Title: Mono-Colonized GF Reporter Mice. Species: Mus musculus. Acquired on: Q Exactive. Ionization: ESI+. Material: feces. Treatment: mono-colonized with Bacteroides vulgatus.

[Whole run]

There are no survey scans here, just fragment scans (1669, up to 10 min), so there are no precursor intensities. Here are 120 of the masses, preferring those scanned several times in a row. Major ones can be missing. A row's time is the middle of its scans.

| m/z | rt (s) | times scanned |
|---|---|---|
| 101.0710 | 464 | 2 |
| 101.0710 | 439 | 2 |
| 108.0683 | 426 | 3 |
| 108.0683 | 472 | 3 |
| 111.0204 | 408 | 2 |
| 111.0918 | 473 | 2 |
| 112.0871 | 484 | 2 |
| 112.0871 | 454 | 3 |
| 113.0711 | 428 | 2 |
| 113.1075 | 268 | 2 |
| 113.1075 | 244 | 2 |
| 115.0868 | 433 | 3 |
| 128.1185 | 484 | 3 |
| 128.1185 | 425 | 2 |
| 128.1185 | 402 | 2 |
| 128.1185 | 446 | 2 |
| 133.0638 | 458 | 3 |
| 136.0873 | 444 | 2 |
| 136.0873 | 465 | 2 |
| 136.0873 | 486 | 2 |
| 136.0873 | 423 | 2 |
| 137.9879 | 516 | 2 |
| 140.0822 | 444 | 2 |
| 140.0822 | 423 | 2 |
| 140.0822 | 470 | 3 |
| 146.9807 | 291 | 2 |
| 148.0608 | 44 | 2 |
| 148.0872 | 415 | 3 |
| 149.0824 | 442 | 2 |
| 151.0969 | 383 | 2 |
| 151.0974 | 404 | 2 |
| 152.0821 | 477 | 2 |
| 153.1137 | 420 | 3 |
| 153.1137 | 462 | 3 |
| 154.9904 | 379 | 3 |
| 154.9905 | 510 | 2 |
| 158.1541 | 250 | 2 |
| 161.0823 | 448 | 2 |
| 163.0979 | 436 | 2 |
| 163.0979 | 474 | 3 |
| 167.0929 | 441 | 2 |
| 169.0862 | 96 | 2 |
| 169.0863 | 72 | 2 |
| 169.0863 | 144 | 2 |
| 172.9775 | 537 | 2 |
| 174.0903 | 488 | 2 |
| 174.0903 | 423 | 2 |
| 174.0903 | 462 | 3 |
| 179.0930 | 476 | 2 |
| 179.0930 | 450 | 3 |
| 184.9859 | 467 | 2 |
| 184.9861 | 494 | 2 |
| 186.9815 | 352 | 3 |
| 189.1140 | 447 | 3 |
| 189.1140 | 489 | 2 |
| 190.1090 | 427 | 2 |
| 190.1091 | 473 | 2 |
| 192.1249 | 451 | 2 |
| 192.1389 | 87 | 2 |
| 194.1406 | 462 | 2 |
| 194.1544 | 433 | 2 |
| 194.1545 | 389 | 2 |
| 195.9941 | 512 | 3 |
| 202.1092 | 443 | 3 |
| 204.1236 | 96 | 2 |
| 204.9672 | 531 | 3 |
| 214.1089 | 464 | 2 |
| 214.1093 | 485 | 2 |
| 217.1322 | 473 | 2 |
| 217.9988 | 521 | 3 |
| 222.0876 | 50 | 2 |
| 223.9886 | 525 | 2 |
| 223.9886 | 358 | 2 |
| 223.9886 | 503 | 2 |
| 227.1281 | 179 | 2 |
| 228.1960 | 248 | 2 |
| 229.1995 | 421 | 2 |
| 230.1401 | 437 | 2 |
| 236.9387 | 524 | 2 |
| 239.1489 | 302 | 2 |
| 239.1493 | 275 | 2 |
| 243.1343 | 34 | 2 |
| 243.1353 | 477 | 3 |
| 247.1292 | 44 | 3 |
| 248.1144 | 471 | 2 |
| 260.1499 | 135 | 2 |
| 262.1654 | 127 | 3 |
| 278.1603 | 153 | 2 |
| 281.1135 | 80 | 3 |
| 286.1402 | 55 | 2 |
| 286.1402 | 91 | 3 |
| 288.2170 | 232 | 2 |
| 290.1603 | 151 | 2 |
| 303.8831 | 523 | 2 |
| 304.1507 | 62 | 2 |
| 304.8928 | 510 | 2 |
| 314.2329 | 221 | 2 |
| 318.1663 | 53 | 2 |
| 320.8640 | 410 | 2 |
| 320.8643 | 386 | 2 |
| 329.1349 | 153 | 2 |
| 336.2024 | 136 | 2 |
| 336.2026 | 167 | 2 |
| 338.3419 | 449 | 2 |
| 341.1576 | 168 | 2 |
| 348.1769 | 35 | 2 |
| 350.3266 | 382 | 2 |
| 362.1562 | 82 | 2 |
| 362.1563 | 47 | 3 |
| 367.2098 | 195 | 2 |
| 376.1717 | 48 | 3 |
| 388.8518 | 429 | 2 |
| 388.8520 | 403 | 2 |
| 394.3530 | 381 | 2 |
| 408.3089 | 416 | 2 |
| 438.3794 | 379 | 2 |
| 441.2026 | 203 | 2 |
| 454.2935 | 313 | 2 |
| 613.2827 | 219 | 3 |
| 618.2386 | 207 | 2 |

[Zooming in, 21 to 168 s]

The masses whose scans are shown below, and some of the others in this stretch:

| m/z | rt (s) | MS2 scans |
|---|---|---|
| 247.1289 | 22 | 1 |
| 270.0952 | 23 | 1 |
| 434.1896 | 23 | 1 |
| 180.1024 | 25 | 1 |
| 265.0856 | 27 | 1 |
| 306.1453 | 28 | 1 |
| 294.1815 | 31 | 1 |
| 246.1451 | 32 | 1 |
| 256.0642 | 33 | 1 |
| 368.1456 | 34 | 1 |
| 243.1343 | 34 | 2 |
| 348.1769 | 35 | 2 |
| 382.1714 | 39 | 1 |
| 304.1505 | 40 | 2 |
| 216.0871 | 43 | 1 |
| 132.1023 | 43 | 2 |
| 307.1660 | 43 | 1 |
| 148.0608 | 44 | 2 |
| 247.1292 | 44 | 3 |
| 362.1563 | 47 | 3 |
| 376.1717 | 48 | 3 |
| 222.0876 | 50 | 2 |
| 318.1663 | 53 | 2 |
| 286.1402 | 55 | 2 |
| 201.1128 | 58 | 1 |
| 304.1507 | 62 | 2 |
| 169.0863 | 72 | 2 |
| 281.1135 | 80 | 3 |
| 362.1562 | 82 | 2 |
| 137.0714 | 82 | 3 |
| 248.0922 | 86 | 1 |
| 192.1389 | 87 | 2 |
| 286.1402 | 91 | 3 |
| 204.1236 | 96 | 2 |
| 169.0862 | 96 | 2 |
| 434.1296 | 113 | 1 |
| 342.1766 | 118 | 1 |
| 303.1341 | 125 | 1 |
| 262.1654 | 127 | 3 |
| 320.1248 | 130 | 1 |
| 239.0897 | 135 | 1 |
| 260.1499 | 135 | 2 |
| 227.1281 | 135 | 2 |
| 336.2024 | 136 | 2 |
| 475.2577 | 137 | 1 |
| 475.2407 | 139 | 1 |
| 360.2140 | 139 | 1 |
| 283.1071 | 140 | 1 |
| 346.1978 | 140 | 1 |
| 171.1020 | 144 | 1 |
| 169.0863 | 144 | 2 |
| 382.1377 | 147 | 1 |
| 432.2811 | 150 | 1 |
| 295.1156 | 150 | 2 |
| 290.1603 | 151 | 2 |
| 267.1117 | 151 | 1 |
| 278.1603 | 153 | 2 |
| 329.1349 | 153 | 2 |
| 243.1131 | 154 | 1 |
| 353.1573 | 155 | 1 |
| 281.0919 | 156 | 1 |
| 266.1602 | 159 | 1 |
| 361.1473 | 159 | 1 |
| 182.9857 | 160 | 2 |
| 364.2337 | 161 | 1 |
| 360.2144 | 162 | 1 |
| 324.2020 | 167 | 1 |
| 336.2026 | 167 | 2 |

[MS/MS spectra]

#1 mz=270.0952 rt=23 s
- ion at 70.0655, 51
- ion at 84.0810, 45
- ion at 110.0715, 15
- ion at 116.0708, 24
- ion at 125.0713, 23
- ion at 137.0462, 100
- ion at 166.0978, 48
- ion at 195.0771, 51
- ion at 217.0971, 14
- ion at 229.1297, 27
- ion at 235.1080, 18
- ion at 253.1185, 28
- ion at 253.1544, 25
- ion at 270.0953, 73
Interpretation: By mass alone: 125.0713 C6H9N2O+, 116.0708 C5H10NO2+, 84.0810 C5H10N+, 70.0655 C4H8N+.

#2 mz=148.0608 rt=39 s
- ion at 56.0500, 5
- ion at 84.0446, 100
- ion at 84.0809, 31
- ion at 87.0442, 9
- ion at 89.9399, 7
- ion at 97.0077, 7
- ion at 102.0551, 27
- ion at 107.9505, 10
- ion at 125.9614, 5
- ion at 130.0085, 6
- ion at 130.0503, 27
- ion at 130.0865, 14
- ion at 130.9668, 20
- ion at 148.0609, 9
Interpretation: C5H9NO4, seen as [M+H]+; assigned to glutamic acid, NC(CCC(=O)O)C(=O)O. Confidence 0.96. Likely class: Carboxylic acids and derivatives.
Annotated peaks: 56.0500 = C3H6N+ | 84.0446 = C4H6NO+ | 87.0442 = C4H7O2+ | 102.0551 = C4H8NO2+ | 130.0503 = C5H8NO3+ | 148.0609 = precursor
Structure candidates for C5H9NO4 [M+H]+, most likely first: glutamic acid, NC(CCC(=O)O)C(=O)O: 96% | other: 4%

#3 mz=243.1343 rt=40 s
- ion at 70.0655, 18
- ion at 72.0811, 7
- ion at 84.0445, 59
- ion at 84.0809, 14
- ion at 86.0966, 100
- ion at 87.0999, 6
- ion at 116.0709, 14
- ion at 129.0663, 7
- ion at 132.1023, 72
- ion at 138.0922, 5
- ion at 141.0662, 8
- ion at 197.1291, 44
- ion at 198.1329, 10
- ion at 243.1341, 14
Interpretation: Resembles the [M+H]+ spectrum of Pyroglutamylvaline (CC(C)C(NC(=O)C1CCC(=O)N1)C(=O)O, m/z 229.1183); the precursor differs by +CH2. So [M+H]+ of C11H18N2O4. Reads as one more CH2 (methylated form or homolog). The link is tentative.
Annotated peaks: 70.0655 = C4H8N+ | 72.0811 = C4H10N+ | 84.0445 = C4H6NO+ | 84.0809 = C5H10N+ | 86.0966 = C5H12N+ | 116.0709 = C5H10NO2+ | 129.0663 = C5H9N2O2+ | 132.1023 = C6H14NO2+ | 138.0922 = C8H12NO+ | 197.1291 = C10H17N2O2+ | 243.1341 = precursor

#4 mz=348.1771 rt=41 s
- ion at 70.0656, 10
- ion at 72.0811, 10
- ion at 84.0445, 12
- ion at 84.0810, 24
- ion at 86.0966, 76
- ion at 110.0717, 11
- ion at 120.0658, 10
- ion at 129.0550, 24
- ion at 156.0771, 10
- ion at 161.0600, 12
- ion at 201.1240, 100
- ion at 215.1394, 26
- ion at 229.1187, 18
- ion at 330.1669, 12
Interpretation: Likely formula C14H25N3O7 ([M+H]+, ion C14H26N3O7+). Confidence 0.93.
Annotated peaks: 70.0656 = C4H8N+ | 72.0811 = C4H10N+ | 84.0445 = C4H6NO+ | 84.0810 = C5H10N+ | 86.0966 = C5H12N+ | 110.0717 = C5H8N3+ | 120.0658 = C4H10NO3+ | 129.0550 = C6H9O3+ | 156.0771 = C6H10N3O2+ | 161.0600 = C10H9O2+ | 201.1240 = C9H17N2O3+ | 215.1394 = C10H19N2O3+ | 229.1187 = C10H17N2O4+ | 330.1669 = C14H24N3O6+
Structure candidates for C14H25N3O7 [M+H]+, most likely first: Asp-Leu-Thr, CC(C)CC(NC(=O)C(N)CC(=O)O)C(=O)NC(C(=O)O)C(C)O: 19% | Asp-Ile-Thr, CCC(C)C(NC(=O)C(N)CC(=O)O)C(=O)NC(C(=O)O)C(C)O: 13% | other: 68%

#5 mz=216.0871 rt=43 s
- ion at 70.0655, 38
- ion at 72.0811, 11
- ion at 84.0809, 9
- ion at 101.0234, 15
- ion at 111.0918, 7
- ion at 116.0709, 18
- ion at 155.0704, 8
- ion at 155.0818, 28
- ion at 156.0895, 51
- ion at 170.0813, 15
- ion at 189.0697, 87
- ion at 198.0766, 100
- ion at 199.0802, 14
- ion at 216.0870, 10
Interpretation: [M+H]+ of C9H13NO5; best candidate, uncertain: Succinyl-L-proline, O=C(O)CCC(=O)N1CCCC1C(=O)O. Confidence 0.56.
Annotated peaks: 70.0655 = C4H8N+ | 72.0811 = C4H10N+ | 84.0809 = C5H10N+ | 101.0234 = C4H5O3+ | 116.0709 = C5H10NO2+ | 155.0704 = C8H11O3+ | 170.0813 = C8H12NO3+ | 198.0766 = C9H12NO4+ | 216.0870 = precursor
Structure candidates for C9H13NO5 [M+H]+, most likely first: Succinyl-L-proline, O=C(O)CCC(=O)N1CCCC1C(=O)O: 56% | other: 44%

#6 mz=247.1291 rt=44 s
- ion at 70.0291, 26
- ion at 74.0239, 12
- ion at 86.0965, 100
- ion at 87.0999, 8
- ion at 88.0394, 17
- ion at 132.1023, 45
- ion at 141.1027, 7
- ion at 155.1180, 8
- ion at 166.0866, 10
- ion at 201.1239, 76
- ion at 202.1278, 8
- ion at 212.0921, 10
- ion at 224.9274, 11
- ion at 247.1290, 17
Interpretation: Likely formula C10H18N2O5 ([M+H]+, ion C10H19N2O5+). Confidence 0.96.
Annotated peaks: 70.0291 = C3H4NO+ | 74.0239 = C2H4NO2+ | 86.0965 = C5H12N+ | 88.0394 = C3H6NO2+ | 132.1023 = C6H14NO2+ | 141.1027 = C7H13N2O+ | 155.1180 = C8H15N2O+ | 166.0866 = C9H12NO2+ | 201.1239 = C9H17N2O3+ | 212.0921 = C10H14NO4+ | 247.1290 = precursor
Structure candidates for C10H18N2O5 [M+H]+, most likely first: beta-Aspartylleucine, CC(C)CC(NC(=O)CC(N)C(=O)O)C(=O)O: 43% | Asp-Ile, CCC(C)C(NC(=O)C(N)CC(=O)O)C(=O)O: 3% | other: 54%

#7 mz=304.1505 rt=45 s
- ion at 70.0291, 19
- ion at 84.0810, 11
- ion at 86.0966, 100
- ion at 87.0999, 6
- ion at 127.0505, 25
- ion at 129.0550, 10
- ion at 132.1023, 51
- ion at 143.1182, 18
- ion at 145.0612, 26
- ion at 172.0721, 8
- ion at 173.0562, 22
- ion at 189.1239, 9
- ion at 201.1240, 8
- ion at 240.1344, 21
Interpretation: Likely formula C12H21N3O6 ([M+H]+, ion C12H22N3O6+). Confidence 0.98.
Annotated peaks: 70.0291 = C3H4NO+ | 84.0810 = C5H10N+ | 86.0966 = C5H12N+ | 127.0505 = C5H7N2O2+ | 129.0550 = C6H9O3+ | 132.1023 = C6H14NO2+ | 143.1182 = C7H15N2O+ | 145.0612 = C5H9N2O3+ | 172.0721 = C6H10N3O3+ | 173.0562 = C6H9N2O4+ | 189.1239 = C8H17N2O3+ | 201.1240 = C9H17N2O3+ | 240.1344 = C11H18N3O3+

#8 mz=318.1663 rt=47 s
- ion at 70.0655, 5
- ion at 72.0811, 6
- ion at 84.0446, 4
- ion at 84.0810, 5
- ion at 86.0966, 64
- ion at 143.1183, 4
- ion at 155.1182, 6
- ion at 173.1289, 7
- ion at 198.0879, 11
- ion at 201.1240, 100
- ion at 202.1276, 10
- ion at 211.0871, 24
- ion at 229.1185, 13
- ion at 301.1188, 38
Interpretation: Likely formula C13H23N3O6 ([M+H]+, ion C13H24N3O6+). Confidence 0.97.
Annotated peaks: 70.0655 = C4H8N+ | 72.0811 = C4H10N+ | 84.0446 = C4H6NO+ | 84.0810 = C5H10N+ | 86.0966 = C5H12N+ | 143.1183 = C7H15N2O+ | 155.1182 = C8H15N2O+ | 173.1289 = C8H17N2O2+ | 198.0879 = C8H12N3O3+ | 201.1240 = C9H17N2O3+ | 229.1185 = C10H17N2O4+
Structure candidates for C13H23N3O6 [M+H]+, most likely first: Asp-Ile-Ala, CCC(C)C(NC(=O)C(N)CC(=O)O)C(=O)NC(C)C(=O)O: 16% | Leu-Asp-Ala, CC(C)CC(N)C(=O)NC(CC(=O)O)C(=O)NC(C)C(=O)O: 9% | Asp-Leu-Ala, CC(C)CC(NC(=O)C(N)CC(=O)O)C(=O)NC(C)C(=O)O: 7% | Ile-Asp-Ala, CCC(C)C(N)C(=O)NC(CC(=O)O)C(=O)NC(C)C(=O)O: 4% | other: 64%

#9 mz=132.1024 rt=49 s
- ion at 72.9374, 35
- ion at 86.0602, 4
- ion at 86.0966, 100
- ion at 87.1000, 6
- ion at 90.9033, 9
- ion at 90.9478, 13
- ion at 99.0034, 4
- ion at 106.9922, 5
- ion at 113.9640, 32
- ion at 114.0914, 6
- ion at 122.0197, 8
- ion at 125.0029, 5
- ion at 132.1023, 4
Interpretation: Likely formula C6H13NO2 ([M+H]+, ion C6H14NO2+). Confidence 0.98. Likely class: Carboxylic acids and derivatives.
Annotated peaks: 86.0602 = C4H8NO+ | 86.0966 = C5H12N+ | 114.0914 = C6H12NO+ | 132.1023 = precursor
Structure candidates for C6H13NO2 [M+H]+, most likely first: Leucine, CC(C)CC(N)C(=O)O: 29% | Isoleucine, CCC(C)C(N)C(=O)O: 12% | Norleucine, CCCCC(N)C(=O)O: 5% | other: 54%

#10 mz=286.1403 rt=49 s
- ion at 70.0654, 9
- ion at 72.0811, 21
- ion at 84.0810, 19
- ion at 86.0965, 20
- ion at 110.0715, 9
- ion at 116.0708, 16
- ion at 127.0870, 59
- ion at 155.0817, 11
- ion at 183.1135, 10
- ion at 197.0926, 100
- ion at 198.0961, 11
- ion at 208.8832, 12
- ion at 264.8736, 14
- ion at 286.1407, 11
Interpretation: Tentative composition C12H20N3O5+. Confidence 0.68.
Annotated peaks: 70.0654 = C4H8N+ | 72.0811 = C4H10N+ | 84.0810 = C5H10N+ | 86.0965 = C5H12N+ | 110.0715 = C5H8N3+ | 116.0708 = C5H10NO2+ | 127.0870 = C6H11N2O+ | 155.0817 = C7H11N2O2+ | 183.1135 = C9H15N2O2+ | 197.0926 = C9H13N2O3+ | 286.1407 = precursor
Structure candidates for C12H19N3O5 [M+H]+, most likely first: Glycyl-prolyl-hydroxyproline, NCC(=O)N1CCCC1C(=O)N1CC(O)CC1C(=O)O: 22% | CC(NC(=O)CC1N=C(O)C(C(C)C)N=C1O)C(=O)O (in silico): 6% | other: 72%

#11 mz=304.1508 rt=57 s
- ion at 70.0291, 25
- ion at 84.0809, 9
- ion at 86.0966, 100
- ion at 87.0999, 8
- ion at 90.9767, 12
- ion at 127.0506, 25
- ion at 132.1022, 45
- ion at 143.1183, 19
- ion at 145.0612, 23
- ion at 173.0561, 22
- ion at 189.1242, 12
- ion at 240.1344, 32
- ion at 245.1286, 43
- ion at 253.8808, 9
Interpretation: Likely formula C12H21N3O6 ([M+H]+, ion C12H22N3O6+). Confidence 0.96.
Annotated peaks: 70.0291 = C3H4NO+ | 84.0809 = C5H10N+ | 86.0966 = C5H12N+ | 127.0506 = C5H7N2O2+ | 132.1022 = C6H14NO2+ | 143.1183 = C7H15N2O+ | 145.0612 = C5H9N2O3+ | 173.0561 = C6H9N2O4+ | 189.1242 = C8H17N2O3+ | 240.1344 = C11H18N3O3+
Structure candidates for C12H21N3O6 [M+H]+, most likely first: Asp-Gly-Leu, CC(C)CC(NC(=O)CNC(=O)C(N)CC(=O)O)C(=O)O: 14% | Asp-Gly-Ile, CCC(C)C(NC(=O)CNC(=O)C(N)CC(=O)O)C(=O)O: 8% | other: 78%

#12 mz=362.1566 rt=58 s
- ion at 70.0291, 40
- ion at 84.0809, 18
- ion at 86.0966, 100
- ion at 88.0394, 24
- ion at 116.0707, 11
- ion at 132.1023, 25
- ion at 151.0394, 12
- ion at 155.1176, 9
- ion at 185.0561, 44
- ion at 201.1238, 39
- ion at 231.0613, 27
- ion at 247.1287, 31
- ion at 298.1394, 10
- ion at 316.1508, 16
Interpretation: Likely formula C14H23N3O8 ([M+H]+, ion C14H24N3O8+). Confidence 0.95.
Annotated peaks: 70.0291 = C3H4NO+ | 84.0809 = C5H10N+ | 86.0966 = C5H12N+ | 88.0394 = C3H6NO2+ | 116.0707 = C5H10NO2+ | 132.1023 = C6H14NO2+ | 151.0394 = C8H7O3+ | 155.1176 = C8H15N2O+ | 185.0561 = C7H9N2O4+ | 201.1238 = C9H17N2O3+ | 231.0613 = C8H11N2O6+ | 247.1287 = C10H19N2O5+ | 298.1394 = C13H20N3O5+ | 316.1508 = C13H22N3O6+
Structure candidates for C14H23N3O8 [M+H]+, most likely first: Asp-Asp-Ile, CCC(C)C(NC(=O)C(CC(=O)O)NC(=O)C(N)CC(=O)O)C(=O)O: 12% | Asp-Asp-Leu, CC(C)CC(NC(=O)C(CC(=O)O)NC(=O)C(N)CC(=O)O)C(=O)O: 11% | other: 77%

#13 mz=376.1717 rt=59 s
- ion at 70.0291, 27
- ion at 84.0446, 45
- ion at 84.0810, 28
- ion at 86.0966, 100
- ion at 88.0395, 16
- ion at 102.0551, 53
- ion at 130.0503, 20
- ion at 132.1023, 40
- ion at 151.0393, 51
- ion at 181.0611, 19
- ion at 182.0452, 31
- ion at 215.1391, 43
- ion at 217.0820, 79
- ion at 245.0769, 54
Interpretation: Likely formula C15H25N3O8 ([M+H]+, ion C15H26N3O8+). Confidence 0.94.
Annotated peaks: 70.0291 = C3H4NO+ | 84.0446 = C4H6NO+ | 84.0810 = C5H10N+ | 86.0966 = C5H12N+ | 88.0395 = C3H6NO2+ | 102.0551 = C4H8NO2+ | 130.0503 = C5H8NO3+ | 132.1023 = C6H14NO2+ | 151.0393 = C8H7O3+ | 181.0611 = C8H9N2O3+ | 182.0452 = C8H8NO4+ | 215.1391 = C10H19N2O3+ | 217.0820 = C8H13N2O5+ | 245.0769 = C9H13N2O6+
Structure candidates for C15H25N3O8 [M+H]+, most likely first: Asp-Glu-Ile, CCC(C)C(NC(=O)C(CCC(=O)O)NC(=O)C(N)CC(=O)O)C(=O)O: 9% | Asp-Glu-Leu, CC(C)CC(NC(=O)C(CCC(=O)O)NC(=O)C(N)CC(=O)O)C(=O)O: 8% | other: 83%

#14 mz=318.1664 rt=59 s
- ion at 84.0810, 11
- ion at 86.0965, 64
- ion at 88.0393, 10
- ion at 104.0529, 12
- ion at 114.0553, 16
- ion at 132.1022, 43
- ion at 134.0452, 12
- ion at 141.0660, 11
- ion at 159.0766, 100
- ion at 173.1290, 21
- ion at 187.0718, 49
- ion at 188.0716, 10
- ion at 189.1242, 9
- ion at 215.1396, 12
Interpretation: Likely formula C13H23N3O6 ([M+H]+, ion C13H24N3O6+). Confidence 0.94. Likely class: Polypeptides.
Annotated peaks: 84.0810 = C5H10N+ | 86.0965 = C5H12N+ | 88.0393 = C3H6NO2+ | 114.0553 = C5H8NO2+ | 132.1022 = C6H14NO2+ | 134.0452 = C4H8NO4+ | 141.0660 = C6H9N2O2+ | 159.0766 = C6H11N2O3+ | 173.1290 = C8H17N2O2+ | 187.0718 = C7H11N2O4+ | 188.0716 = C11H10NO2+ | 189.1242 = C8H17N2O3+ | 215.1396 = C10H19N2O3+
Structure candidates for C13H23N3O6 [M+H]+, most likely first: Asp-Ala-Leu, CC(C)CC(NC(=O)C(C)NC(=O)C(N)CC(=O)O)C(=O)O: 17% | Asp-Ala-Ile, CCC(C)C(NC(=O)C(C)NC(=O)C(N)CC(=O)O)C(=O)O: 11% | other: 72%

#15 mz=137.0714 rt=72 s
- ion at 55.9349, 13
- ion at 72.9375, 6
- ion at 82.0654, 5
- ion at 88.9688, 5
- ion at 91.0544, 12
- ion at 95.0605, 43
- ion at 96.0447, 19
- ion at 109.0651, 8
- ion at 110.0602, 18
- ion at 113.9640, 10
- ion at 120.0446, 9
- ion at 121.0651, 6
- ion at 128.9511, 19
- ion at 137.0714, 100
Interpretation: The ion is C7H9N2O+. Confidence 0.91.
Annotated peaks: 82.0654 = C5H8N+ | 95.0605 = C5H7N2+ | 96.0447 = C5H6NO+ | 110.0602 = C6H8NO+ | 120.0446 = C7H6NO+ | 137.0714 = precursor

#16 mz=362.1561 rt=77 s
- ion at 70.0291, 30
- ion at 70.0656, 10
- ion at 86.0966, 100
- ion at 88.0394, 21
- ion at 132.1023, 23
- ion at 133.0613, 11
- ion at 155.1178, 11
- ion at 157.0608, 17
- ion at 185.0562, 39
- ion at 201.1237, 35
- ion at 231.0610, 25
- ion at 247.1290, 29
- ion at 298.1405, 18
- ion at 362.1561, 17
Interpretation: Likely formula C14H23N3O8 ([M+H]+, ion C14H24N3O8+). Confidence 0.95.
Annotated peaks: 70.0291 = C3H4NO+ | 70.0656 = C4H8N+ | 86.0966 = C5H12N+ | 88.0394 = C3H6NO2+ | 132.1023 = C6H14NO2+ | 133.0613 = C4H9N2O3+ | 155.1178 = C8H15N2O+ | 157.0608 = C6H9N2O3+ | 185.0562 = C7H9N2O4+ | 201.1237 = C9H17N2O3+ | 231.0610 = C8H11N2O6+ | 247.1290 = C10H19N2O5+ | 298.1405 = C13H20N3O5+ | 362.1561 = precursor
Structure candidates for C14H23N3O8 [M+H]+, most likely first: Asp-Asp-Ile, CCC(C)C(NC(=O)C(CC(=O)O)NC(=O)C(N)CC(=O)O)C(=O)O: 12% | Asp-Asp-Leu, CC(C)CC(NC(=O)C(CC(=O)O)NC(=O)C(N)CC(=O)O)C(=O)O: 11% | other: 77%

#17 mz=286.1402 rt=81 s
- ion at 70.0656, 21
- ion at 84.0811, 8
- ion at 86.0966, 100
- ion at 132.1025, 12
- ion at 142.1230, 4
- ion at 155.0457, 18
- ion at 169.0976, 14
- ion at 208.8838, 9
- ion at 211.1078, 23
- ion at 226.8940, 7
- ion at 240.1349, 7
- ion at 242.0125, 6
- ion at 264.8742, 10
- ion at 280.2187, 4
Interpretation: Likely formula C12H19N3O5 ([M+H]+, ion C12H20N3O5+). Confidence 0.71.
Annotated peaks: 70.0656 = C4H8N+ | 84.0811 = C5H10N+ | 86.0966 = C5H12N+ | 132.1025 = C6H14NO2+ | 142.1230 = C8H16NO+ | 155.0457 = C6H7N2O3+ | 169.0976 = C8H13N2O2+ | 211.1078 = C10H15N2O3+ | 240.1349 = C11H18N3O3+
Structure candidates for C12H19N3O5 [M+H]+, most likely first: CC(C)CC(NC(=O)CCC1NC(=O)NC1=O)C(=O)O: 35% | CCC(C)C(NC(=O)CCC1NC(=O)NC1=O)C(=O)O (in silico): 3% | other: 62%

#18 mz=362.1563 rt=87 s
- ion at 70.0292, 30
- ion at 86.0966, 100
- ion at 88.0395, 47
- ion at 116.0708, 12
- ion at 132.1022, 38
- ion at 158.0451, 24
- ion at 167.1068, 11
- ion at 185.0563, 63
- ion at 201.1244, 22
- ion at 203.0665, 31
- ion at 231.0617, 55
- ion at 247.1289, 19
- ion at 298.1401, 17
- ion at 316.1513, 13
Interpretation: Likely formula C14H23N3O8 ([M+H]+, ion C14H24N3O8+). Confidence 0.96.
Annotated peaks: 70.0292 = C3H4NO+ | 86.0966 = C5H12N+ | 88.0395 = C3H6NO2+ | 116.0708 = C5H10NO2+ | 132.1022 = C6H14NO2+ | 158.0451 = C6H8NO4+ | 167.1068 = C10H15O2+ | 185.0563 = C7H9N2O4+ | 201.1244 = C9H17N2O3+ | 203.0665 = C7H11N2O5+ | 231.0617 = C8H11N2O6+ | 247.1289 = C10H19N2O5+ | 298.1401 = C13H20N3O5+ | 316.1513 = C13H22N3O6+
Structure candidates for C14H23N3O8 [M+H]+, most likely first: Asp-Asp-Ile, CCC(C)C(NC(=O)C(CC(=O)O)NC(=O)C(N)CC(=O)O)C(=O)O: 12% | Asp-Asp-Leu, CC(C)CC(NC(=O)C(CC(=O)O)NC(=O)C(N)CC(=O)O)C(=O)O: 11% | other: 77%

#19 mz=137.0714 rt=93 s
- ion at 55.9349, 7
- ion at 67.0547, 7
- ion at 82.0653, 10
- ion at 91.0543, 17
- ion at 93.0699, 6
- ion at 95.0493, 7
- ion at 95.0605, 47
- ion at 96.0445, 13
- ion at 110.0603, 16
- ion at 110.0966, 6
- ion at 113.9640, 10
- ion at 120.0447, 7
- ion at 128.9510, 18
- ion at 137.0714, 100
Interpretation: The ion is C7H9N2O+. Confidence 0.91.
Annotated peaks: 67.0547 = C5H7+ | 82.0653 = C5H8N+ | 95.0493 = C6H7O+ | 95.0605 = C5H7N2+ | 96.0445 = C5H6NO+ | 110.0603 = C6H8NO+ | 120.0447 = C7H6NO+ | 137.0714 = precursor

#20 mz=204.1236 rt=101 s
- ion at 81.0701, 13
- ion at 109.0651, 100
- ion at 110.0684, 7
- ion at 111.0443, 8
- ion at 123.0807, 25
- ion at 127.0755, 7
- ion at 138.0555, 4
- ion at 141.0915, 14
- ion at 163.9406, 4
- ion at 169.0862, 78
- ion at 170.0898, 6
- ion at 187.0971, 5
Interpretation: Likely formula C9H14O4 ([M+NH4]+, ion C9H18NO4+). Confidence 0.97.
Annotated peaks: 81.0701 = C6H9+ | 109.0651 = C7H9O+ | 111.0443 = C6H7O2+ | 123.0807 = C8H11O+ | 127.0755 = C7H11O2+ | 141.0915 = C8H13O2+ | 169.0862 = C9H13O3+ | 187.0971 = C9H15O4+
Structure candidates for C9H14O4 [M+NH4]+, most likely first: 3-(2,2-dimethyl-5-oxooxolan-3-yl)propanoic acid, CC1(C)OC(=O)CC1CCC(=O)O: 6% | 3-hydroxy-5,5-dimethyl-3-(2-oxopropyl)oxolan-2-one, CC(=O)CC1(O)CC(C)(C)OC1=O: 4% | other: 90%

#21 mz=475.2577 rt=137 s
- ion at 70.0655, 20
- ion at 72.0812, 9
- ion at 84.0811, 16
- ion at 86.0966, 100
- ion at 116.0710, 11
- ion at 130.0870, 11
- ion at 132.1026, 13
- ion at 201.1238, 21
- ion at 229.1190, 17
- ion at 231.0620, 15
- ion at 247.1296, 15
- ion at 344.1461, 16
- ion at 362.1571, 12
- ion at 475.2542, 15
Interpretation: By mass alone: 132.1026 C6H14NO2+, 130.0870 C6H12NO2+, 116.0710 C5H10NO2+, 86.0966 C5H12N+, 84.0811 C5H10N+, 72.0812 C4H10N+, 70.0655 C4H8N+.

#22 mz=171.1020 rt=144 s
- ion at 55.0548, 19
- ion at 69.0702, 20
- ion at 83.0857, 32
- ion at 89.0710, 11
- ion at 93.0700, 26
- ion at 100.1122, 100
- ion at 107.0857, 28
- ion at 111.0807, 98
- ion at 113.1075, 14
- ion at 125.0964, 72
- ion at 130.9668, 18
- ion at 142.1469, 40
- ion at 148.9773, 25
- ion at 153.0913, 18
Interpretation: Likely formula C9H14O3 ([M+H]+, ion C9H15O3+). Confidence 0.91.
Annotated peaks: 55.0548 = C4H7+ | 69.0702 = C5H9+ | 83.0857 = C6H11+ | 93.0700 = C7H9+ | 107.0857 = C8H11+ | 111.0807 = C7H11O+ | 125.0964 = C8H13O+ | 153.0913 = C9H13O2+

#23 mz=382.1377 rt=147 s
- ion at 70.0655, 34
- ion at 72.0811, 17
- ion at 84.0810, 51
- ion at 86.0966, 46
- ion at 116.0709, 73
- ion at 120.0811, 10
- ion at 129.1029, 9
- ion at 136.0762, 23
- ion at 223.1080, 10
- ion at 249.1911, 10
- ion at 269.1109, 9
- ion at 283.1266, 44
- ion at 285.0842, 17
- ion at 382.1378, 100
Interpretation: Tentative composition C15H25KN3O6+. Another ion of the same compound would help confirm this. Confidence 0.62.
Annotated peaks: 70.0655 = C4H8N+ | 72.0811 = C4H10N+ | 84.0810 = C5H10N+ | 86.0966 = C5H12N+ | 116.0709 = C5H10NO2+ | 120.0811 = C8H10N+ | 129.1029 = C6H13N2O+ | 136.0762 = C8H10NO+ | 223.1080 = C11H15N2O3+ | 285.0842 = C10H18KN2O5+ | 382.1378 = precursor

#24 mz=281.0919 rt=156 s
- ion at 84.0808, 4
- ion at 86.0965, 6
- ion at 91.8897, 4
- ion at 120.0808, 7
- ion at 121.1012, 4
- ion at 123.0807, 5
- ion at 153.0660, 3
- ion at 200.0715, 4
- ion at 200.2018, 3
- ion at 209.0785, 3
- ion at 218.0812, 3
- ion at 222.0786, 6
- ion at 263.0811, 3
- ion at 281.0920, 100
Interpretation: Losses from the precursor: H2O to 263.0811. Formula candidates: C16H13N2O3+, score 0.76. Top candidate: [M+H]+ of C16H12N2O3. Under C16H13N2O3+: fragment formulas: 263.0811 C16H11N2O2+, 200.0715 C12H10NO2+.

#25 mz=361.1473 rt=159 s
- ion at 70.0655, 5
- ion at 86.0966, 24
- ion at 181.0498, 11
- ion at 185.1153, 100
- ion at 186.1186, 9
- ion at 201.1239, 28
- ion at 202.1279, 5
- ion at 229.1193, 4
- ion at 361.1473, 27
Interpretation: Losses from the precursor: C6H8O6 to 185.1153. By mass alone: 86.0966 C5H12N+.

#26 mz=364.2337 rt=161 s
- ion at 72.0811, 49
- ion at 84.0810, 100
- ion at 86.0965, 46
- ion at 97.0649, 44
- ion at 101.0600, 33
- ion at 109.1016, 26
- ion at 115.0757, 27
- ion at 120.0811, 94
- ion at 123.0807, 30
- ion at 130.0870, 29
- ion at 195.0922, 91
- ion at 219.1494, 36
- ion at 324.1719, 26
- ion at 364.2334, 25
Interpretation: The ion is C17H34NO7+. This scan alone may not settle the call. Confidence 0.97.
Annotated peaks: 97.0649 = C6H9O+ | 101.0600 = C5H9O2+ | 109.1016 = C8H13+ | 115.0757 = C6H11O2+ | 123.0807 = C8H11O+ | 364.2334 = precursor

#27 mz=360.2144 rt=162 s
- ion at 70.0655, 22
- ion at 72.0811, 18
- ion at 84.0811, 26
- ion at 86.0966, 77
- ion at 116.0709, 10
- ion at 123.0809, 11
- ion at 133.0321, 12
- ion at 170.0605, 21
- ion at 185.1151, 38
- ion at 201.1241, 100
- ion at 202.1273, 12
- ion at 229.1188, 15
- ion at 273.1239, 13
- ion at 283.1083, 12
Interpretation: Tentatively Leu-Asp-Ile, CCC(C)C(NC(=O)C(CC(=O)O)NC(=O)C(N)CC(C)C)C(=O)O or a related isomer (C16H29N3O6, [M+H]+). Confidence 0.50.
Annotated peaks: 70.0655 = C4H8N+ | 72.0811 = C4H10N+ | 84.0811 = C5H10N+ | 86.0966 = C5H12N+ | 116.0709 = C5H10NO2+ | 123.0809 = C8H11O+ | 170.0605 = C11H8NO+ | 201.1241 = C9H17N2O3+ | 229.1188 = C10H17N2O4+

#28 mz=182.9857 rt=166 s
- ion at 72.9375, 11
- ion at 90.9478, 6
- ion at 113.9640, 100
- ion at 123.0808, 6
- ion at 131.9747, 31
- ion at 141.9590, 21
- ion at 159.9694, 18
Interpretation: Reads as inorganic or metal-containing ion. Confidence 0.80.

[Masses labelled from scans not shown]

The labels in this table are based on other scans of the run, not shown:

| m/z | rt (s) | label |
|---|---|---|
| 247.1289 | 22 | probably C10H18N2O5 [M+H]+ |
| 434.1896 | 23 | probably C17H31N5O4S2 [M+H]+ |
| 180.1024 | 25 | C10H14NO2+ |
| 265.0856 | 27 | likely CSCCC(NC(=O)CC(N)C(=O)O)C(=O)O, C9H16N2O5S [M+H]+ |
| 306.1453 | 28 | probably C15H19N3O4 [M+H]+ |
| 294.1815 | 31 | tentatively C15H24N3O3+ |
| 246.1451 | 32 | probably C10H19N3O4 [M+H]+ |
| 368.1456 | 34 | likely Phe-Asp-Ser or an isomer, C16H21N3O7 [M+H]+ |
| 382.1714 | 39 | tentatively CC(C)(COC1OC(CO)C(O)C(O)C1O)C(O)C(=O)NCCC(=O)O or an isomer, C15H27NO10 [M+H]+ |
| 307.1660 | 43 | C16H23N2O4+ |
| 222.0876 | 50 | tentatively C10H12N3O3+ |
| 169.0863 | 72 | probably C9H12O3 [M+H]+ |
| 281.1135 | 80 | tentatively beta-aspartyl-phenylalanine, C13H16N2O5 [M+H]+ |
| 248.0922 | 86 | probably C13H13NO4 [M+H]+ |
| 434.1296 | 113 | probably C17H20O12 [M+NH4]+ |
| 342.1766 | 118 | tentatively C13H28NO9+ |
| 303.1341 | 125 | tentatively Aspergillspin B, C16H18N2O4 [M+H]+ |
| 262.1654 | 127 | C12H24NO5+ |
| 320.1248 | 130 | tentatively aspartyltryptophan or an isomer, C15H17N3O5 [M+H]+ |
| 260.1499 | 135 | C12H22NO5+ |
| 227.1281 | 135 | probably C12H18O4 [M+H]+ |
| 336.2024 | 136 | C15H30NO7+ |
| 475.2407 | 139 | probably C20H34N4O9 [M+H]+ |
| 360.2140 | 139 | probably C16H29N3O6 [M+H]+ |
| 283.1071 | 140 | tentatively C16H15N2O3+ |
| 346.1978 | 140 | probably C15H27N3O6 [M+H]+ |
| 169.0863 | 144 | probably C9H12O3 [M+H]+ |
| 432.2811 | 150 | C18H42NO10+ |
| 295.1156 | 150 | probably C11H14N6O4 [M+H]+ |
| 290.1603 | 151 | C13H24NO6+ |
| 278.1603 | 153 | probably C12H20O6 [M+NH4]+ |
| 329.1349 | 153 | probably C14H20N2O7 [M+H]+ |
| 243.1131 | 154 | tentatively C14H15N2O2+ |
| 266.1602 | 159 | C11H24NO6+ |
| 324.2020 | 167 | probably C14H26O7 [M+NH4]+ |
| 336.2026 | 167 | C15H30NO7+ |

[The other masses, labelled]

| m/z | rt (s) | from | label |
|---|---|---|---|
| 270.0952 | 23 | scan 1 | unlabelled |
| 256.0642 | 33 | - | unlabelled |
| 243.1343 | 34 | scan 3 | probably C11H18N2O4 [M+H]+ |
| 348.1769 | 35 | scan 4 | probably C14H25N3O7 [M+H]+ |
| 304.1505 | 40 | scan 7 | probably C12H21N3O6 [M+H]+ |
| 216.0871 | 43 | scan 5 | tentatively Succinyl-L-proline, C9H13NO5 [M+H]+ |
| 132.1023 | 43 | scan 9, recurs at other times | probably C6H13NO2 [M+H]+ (perhaps background, or a peak's tail) |
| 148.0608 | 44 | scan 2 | glutamic acid, C5H9NO4 [M+H]+ |
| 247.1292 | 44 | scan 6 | probably C10H18N2O5 [M+H]+ |
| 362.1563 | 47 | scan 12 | probably C14H23N3O8 [M+H]+ |
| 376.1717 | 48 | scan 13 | probably C15H25N3O8 [M+H]+ |
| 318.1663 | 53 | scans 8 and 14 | probably C13H23N3O6 [M+H]+ |
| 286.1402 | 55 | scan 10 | tentatively C12H20N3O5+ |
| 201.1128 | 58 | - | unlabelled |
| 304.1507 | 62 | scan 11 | probably C12H21N3O6 [M+H]+ |
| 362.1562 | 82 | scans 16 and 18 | probably C14H23N3O8 [M+H]+ |
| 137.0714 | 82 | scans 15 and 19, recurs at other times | C7H9N2O+ (perhaps background, or a peak's tail) |
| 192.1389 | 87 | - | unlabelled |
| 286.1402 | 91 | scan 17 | probably C12H19N3O5 [M+H]+ |
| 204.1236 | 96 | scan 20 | probably C9H14O4 [M+NH4]+ |
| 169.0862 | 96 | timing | probably [M+H-H2O]+ of the molecule that gives 204.1236 (C9H14O4) |
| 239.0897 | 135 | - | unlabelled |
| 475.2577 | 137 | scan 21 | unlabelled |
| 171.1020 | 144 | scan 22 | probably C9H14O3 [M+H]+ |
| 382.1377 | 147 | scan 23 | tentatively C15H25KN3O6+ |
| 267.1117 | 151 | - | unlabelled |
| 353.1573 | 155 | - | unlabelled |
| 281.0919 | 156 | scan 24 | unlabelled |
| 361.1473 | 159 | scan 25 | unlabelled |
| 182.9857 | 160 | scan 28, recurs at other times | probably an inorganic or metal-containing ion (perhaps background, or a peak's tail) |
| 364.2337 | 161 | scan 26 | probably C17H34NO7+ |
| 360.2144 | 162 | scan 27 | tentatively Leu-Asp-Ile or an isomer, C16H29N3O6 [M+H]+ |

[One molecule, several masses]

- At 96 s, 2 masses probably come from one molecule, C9H14O4: 204.1236 [M+NH4]+ and 169.0862 [M+H-H2O]+.